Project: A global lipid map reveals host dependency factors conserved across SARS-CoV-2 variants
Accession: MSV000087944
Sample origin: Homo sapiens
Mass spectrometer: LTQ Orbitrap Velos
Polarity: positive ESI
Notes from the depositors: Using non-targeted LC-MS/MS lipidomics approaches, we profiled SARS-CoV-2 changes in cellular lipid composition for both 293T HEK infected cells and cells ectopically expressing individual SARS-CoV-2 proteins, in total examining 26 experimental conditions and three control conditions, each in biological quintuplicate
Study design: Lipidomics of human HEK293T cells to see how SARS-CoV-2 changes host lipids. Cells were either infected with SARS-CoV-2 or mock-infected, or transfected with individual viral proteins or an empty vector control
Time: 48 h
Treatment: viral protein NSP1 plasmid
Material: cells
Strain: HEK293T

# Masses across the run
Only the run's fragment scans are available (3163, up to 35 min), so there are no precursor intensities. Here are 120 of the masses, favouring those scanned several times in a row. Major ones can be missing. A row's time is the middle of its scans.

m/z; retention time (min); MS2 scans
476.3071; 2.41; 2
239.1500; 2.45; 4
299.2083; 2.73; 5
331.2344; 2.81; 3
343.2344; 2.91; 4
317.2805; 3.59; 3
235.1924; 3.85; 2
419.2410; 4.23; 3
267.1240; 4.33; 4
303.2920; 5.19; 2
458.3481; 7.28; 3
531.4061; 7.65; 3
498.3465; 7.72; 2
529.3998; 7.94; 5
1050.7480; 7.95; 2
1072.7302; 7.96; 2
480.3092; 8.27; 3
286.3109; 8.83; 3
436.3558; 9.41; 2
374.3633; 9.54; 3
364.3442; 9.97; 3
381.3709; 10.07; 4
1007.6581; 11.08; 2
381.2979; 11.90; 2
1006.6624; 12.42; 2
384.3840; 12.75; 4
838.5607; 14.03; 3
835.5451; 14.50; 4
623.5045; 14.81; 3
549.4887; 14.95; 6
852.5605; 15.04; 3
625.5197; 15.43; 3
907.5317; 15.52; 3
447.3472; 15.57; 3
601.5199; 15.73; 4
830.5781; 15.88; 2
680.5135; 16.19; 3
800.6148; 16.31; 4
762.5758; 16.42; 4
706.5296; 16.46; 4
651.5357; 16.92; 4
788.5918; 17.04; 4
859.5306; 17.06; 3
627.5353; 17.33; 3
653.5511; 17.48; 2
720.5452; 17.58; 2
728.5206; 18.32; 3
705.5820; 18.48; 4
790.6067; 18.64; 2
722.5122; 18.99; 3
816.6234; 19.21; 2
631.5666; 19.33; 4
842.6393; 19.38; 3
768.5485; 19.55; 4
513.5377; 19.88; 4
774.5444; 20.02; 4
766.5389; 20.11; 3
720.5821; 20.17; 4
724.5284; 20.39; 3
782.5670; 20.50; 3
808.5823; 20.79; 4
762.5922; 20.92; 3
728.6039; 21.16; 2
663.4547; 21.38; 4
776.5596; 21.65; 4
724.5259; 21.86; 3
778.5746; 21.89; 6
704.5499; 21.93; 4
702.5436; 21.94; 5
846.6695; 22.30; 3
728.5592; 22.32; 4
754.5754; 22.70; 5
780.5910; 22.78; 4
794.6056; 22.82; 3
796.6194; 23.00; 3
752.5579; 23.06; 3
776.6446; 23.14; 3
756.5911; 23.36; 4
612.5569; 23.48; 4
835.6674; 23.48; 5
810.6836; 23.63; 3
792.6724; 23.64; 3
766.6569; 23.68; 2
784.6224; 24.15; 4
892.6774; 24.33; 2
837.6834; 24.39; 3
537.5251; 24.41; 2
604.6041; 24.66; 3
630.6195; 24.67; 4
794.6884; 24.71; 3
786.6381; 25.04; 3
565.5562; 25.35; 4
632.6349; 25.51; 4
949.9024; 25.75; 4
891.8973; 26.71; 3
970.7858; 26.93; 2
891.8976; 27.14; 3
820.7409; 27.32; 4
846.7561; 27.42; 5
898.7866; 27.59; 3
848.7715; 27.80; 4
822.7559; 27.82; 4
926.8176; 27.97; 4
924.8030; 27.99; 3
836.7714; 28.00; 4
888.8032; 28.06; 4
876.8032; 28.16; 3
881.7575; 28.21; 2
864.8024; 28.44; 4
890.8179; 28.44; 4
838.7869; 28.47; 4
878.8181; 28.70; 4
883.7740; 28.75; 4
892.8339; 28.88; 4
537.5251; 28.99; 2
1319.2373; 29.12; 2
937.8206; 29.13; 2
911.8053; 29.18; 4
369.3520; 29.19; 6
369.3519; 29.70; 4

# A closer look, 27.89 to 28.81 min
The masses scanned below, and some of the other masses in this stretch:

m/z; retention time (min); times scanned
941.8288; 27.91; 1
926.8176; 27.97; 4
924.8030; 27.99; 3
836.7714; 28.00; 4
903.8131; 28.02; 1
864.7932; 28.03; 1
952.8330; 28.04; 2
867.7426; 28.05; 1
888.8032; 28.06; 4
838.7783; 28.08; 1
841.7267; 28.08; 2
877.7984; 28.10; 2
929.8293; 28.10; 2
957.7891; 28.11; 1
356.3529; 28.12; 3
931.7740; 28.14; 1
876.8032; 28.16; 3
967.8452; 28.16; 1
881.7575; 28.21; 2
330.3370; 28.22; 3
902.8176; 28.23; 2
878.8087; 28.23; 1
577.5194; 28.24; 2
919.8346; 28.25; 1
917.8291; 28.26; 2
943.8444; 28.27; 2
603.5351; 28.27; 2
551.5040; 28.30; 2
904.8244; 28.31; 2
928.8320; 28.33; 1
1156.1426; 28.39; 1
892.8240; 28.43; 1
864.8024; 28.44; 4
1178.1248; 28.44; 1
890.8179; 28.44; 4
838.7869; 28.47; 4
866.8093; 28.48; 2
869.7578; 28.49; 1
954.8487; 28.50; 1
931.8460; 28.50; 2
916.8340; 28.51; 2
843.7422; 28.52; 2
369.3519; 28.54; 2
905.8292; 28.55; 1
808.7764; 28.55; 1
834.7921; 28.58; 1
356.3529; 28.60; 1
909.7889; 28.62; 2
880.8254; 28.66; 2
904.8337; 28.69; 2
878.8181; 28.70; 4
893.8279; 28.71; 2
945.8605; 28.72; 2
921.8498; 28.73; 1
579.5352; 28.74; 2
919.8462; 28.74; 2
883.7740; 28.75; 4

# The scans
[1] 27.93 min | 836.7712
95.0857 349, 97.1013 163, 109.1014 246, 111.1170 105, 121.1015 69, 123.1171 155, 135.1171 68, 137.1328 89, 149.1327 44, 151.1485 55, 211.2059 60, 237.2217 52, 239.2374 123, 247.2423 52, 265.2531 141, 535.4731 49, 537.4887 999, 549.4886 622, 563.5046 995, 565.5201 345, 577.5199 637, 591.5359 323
Lipid: TG 49:1 (C52H98O6, [M+NH4]+).
Peak assignments: 95.0857 C7H11+ | 97.1013 C7H13+ | 109.1014 C8H13+ | 111.1170 C8H15+ | 121.1015 C9H13+ | 123.1171 C9H15+ | 135.1171 C10H15+ | 137.1328 C10H17+ | 149.1327 C11H17+ | 151.1485 C11H19+ | 211.2059 C14H27O+ | 237.2217 C16H29O+ | 239.2374 C16H31O+ | 247.2423 C18H31+ | 265.2531 C18H33O+ | 535.4731 C34H63O4+ | 537.4887 C34H65O4+ | 549.4886 C35H65O4+ | 563.5046 C36H67O4+ | 565.5201 C36H69O4+ | 577.5199 C37H69O4+ | 591.5359 C38H71O4+

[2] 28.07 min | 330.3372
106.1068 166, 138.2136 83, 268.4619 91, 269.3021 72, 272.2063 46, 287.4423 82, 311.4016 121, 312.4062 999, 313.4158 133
The ion is C20H44NO2+. Some main peaks are unassigned, so the spectrum may be mixed.

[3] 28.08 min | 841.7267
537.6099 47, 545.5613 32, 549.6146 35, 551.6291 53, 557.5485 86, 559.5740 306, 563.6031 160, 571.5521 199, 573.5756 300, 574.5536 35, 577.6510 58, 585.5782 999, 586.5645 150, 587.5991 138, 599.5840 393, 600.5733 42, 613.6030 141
Appears at about the same time as scan 1, and together they fit one molecule, C52H98O6, as [M+NH4]+ there and [M+Na]+ here. The ion is then C52H98NaO6+.

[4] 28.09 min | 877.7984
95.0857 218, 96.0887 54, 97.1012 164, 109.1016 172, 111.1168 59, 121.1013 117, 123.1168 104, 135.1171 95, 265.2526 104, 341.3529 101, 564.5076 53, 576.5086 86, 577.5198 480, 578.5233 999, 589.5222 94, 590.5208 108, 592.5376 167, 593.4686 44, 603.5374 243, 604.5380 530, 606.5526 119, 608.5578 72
Best ion formula, uncertain: C54H105N2O6+. Another ion of the same compound would help confirm this. (p = 0.71).
Peak assignments: 95.0857 C7H11+ | 97.1012 C7H13+ | 109.1016 C8H13+ | 111.1168 C8H15+ | 121.1013 C9H13+ | 123.1168 C9H15+ | 135.1171 C10H15+ | 265.2526 C18H33O+ | 341.3529 C21H45N2O+ | 577.5198 C37H69O4+ | 603.5374 C39H71O4+

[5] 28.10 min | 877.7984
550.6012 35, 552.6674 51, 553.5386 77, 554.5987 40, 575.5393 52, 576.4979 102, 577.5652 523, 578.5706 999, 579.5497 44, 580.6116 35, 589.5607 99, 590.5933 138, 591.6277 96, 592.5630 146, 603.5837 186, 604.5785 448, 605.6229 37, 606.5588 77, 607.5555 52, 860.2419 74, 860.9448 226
Best ion formula, uncertain: C54H105N2O6+. This scan alone may not settle the call.

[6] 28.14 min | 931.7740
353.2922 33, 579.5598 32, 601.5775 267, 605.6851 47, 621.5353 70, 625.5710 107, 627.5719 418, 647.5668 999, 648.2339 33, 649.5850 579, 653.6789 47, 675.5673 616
The ion is C59H104NaO6+. This scan alone may not settle the call.

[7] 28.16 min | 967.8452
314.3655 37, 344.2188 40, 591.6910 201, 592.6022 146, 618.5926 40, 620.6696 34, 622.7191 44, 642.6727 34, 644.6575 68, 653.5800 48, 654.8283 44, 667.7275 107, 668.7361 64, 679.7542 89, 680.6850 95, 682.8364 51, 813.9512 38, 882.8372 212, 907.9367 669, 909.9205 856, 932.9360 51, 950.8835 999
Best ion formula, uncertain: C61H111N2O6+. Another ion of the same compound would help confirm this. Some main peaks are unassigned, so the spectrum may be mixed.

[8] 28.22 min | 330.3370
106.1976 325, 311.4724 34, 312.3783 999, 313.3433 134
The ion is C20H44NO2+. This scan alone may not settle the call. Some main peaks are unassigned, so the spectrum may be mixed.

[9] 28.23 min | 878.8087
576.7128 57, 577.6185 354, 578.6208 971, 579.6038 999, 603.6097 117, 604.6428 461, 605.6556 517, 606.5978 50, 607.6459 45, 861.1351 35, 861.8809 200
Best ion formula, uncertain: C55H106NO6+. The selected precursor is its M+2 isotope peak.

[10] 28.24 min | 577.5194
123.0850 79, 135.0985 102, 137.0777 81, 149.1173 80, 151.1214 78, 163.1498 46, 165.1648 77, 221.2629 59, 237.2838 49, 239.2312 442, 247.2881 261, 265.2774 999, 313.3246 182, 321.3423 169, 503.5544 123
Best ion formula, uncertain: C37H69O4+. This scan alone may not settle the call. Some main peaks are unassigned, so the spectrum may be mixed.

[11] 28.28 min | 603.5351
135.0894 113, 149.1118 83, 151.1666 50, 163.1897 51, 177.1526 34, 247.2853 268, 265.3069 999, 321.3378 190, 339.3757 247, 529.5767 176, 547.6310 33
The ion is C39H71O4+. This scan alone may not settle the call. Some main peaks are unassigned, so the spectrum may be mixed.

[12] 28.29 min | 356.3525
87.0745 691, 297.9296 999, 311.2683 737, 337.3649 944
The ion is C22H46NO2+. Some main peaks are unassigned, so the spectrum may be mixed.

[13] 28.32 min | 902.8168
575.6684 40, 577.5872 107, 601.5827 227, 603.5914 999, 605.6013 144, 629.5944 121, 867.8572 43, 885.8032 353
Best ion formula, uncertain: C57H108NO6+. This scan alone may not settle the call.

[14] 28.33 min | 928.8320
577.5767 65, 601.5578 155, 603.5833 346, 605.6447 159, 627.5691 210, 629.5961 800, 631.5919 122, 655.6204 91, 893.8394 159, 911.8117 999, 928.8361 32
Best ion formula, uncertain: C59H110NO6+.

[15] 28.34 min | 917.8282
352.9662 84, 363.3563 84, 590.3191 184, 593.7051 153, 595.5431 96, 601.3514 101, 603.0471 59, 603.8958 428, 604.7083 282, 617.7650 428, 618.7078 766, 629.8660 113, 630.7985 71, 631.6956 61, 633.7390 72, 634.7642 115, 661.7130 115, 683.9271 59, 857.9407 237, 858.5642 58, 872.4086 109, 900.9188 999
Best ion formula, uncertain: C57H109N2O6+. Another ion of the same compound would help confirm this.

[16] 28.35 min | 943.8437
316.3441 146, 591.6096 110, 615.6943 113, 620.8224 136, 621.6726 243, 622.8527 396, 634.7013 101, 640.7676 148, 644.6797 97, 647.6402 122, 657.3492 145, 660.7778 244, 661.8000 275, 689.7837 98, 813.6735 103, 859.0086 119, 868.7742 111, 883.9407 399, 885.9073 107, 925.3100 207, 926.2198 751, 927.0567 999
Best ion formula, uncertain: C59H111N2O6+. Another ion of the same compound would help confirm this.

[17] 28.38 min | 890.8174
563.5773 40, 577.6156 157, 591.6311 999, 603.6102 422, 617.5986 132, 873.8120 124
The ion is C56H108NO6+. (p = 0.98). Likely class: Glycerolipids. This scan alone may not settle the call.
Peak assignments: 563.5773 C38H75O2+ | 603.6102 C41H79O2+

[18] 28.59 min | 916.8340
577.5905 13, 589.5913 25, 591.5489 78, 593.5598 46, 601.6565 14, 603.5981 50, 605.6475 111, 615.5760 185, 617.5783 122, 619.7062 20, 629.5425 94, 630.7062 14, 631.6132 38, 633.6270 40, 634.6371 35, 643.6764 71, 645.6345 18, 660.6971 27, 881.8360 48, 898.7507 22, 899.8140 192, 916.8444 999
Best ion formula, uncertain: C58H110NO6+.

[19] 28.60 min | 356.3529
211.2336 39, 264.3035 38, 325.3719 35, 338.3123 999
The ion is C22H46NO2+. Some main peaks are unassigned, so the spectrum may be mixed.

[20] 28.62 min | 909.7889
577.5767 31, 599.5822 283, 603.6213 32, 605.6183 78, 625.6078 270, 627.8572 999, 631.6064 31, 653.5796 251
The ion is C57H106NaO6+. This scan alone may not settle the call.

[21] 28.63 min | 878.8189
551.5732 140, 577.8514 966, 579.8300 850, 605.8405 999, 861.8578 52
Best ion formula, uncertain: C55H108NO6+. This scan alone may not settle the call. Some main peaks are unassigned, so the spectrum may be mixed.

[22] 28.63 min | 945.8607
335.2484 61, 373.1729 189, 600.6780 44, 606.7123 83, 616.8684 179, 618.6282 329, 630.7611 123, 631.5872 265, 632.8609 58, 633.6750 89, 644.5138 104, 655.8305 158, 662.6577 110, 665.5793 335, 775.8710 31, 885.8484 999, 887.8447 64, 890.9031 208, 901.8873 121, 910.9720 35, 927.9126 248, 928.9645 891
Best ion formula, uncertain: C59H113N2O6+. Another ion of the same compound would help confirm this.

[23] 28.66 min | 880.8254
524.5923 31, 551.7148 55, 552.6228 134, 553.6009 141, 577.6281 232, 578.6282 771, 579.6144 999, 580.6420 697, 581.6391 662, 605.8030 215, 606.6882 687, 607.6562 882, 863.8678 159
Best ion formula, uncertain: C55H108NO6+. The selected precursor is its M+2 isotope peak.

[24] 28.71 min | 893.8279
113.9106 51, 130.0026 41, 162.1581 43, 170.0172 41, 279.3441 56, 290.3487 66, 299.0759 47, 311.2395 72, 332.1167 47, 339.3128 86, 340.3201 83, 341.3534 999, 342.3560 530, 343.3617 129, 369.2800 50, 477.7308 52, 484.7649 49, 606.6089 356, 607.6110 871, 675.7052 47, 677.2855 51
Best ion formula, uncertain: C55H109N2O6+. Another ion of the same compound would help confirm this.

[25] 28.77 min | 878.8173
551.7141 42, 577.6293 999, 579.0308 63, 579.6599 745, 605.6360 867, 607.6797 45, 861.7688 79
Best ion formula, uncertain: C55H108NO6+.

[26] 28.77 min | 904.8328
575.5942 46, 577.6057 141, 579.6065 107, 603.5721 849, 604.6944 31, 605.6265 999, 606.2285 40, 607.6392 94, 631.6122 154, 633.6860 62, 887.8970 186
Best ion formula, uncertain: C57H110NO6+. This scan alone may not settle the call.

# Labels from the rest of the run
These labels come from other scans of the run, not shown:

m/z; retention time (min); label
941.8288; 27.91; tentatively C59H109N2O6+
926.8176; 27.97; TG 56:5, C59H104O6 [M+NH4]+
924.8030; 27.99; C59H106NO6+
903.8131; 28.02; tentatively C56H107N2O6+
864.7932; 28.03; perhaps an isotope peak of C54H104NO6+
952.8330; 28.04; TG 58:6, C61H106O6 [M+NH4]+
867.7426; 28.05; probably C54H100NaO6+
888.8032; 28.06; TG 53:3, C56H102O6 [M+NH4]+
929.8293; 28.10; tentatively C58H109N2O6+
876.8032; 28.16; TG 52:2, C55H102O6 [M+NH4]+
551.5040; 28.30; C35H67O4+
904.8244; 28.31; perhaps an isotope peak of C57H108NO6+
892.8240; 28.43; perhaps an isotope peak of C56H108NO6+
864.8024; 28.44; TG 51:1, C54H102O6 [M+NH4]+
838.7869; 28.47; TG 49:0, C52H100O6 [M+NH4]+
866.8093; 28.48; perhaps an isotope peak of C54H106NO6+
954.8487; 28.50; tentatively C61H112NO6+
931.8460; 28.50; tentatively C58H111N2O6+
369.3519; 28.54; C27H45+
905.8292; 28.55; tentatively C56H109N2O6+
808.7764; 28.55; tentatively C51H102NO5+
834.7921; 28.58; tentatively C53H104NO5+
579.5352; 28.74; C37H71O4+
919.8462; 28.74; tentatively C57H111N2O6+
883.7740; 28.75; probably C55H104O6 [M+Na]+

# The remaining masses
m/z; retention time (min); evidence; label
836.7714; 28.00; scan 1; TG 49:1, C52H98O6 [M+NH4]+
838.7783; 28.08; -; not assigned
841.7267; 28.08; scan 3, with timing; probably [M+Na]+ of the molecule that gives 836.7714 (TG 49:1)
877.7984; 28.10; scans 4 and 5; tentatively C54H105N2O6+
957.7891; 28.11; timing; probably [M+Na]+ of the molecule that gives 952.8330 (TG 58:6)
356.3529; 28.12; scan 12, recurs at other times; probably C22H46NO2+ (the spectrum may be mixed) (perhaps background, or a peak's tail)
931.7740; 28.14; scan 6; probably C59H104NaO6+
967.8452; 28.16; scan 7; tentatively C61H111N2O6+ (the spectrum may be mixed)
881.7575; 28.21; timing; probably [M+Na]+ of the molecule that gives 876.8032 (TG 52:2)
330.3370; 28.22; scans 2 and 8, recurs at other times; probably C20H44NO2+ (the spectrum may be mixed) (perhaps background, or a peak's tail)
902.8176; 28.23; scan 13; tentatively C57H108NO6+
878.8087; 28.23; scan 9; perhaps an isotope peak of C55H106NO6+
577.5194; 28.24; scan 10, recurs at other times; tentatively C37H69O4+ (the spectrum may be mixed) (perhaps background, or a peak's tail)
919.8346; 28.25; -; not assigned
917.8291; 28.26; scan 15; tentatively C57H109N2O6+
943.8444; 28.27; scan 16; tentatively C59H111N2O6+
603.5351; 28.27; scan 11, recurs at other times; probably C39H71O4+ (the spectrum may be mixed) (perhaps background, or a peak's tail)
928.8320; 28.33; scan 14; tentatively C59H110NO6+
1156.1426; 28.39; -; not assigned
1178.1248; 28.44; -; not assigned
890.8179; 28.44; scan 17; probably C56H108NO6+
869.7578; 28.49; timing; probably [M+Na]+ of the molecule that gives 864.8024 (TG 51:1)
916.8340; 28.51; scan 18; tentatively C58H110NO6+
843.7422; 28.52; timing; probably [M+Na]+ of the molecule that gives 838.7869 (TG 49:0)
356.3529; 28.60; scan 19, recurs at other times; probably C22H46NO2+ (the spectrum may be mixed) (perhaps background, or a peak's tail)
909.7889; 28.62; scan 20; probably C57H106NaO6+
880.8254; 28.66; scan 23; perhaps an isotope peak of C55H108NO6+
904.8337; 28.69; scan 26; tentatively C57H110NO6+
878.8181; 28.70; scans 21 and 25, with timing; probably [M+NH4]+ of the molecule that gives 883.7740 (C55H104O6)
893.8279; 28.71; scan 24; tentatively C55H109N2O6+
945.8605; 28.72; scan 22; tentatively C59H113N2O6+
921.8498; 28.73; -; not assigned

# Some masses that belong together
- At 28.00 min, 2 masses probably come from one molecule, TG 49:1 (C52H98O6): 836.7714 [M+NH4]+ and 841.7267 [M+Na]+.
- At 28.04 min, 2 masses probably come from one molecule, TG 58:6 (C61H106O6): 952.8330 [M+NH4]+ and 957.7891 [M+Na]+.
- At 28.16 min, 2 masses probably come from one molecule, TG 52:2 (C55H102O6): 876.8032 [M+NH4]+ and 881.7575 [M+Na]+.
- At 28.44 min, 2 masses probably come from one molecule, TG 51:1 (C54H102O6): 864.8024 [M+NH4]+ and 869.7578 [M+Na]+.
- At 28.47 min, 2 masses probably come from one molecule, TG 49:0 (C52H100O6): 838.7869 [M+NH4]+ and 843.7422 [M+Na]+.
- At 28.75 min, 2 masses probably come from one molecule, C55H104O6: 883.7740 [M+Na]+ and 878.8181 [M+NH4]+.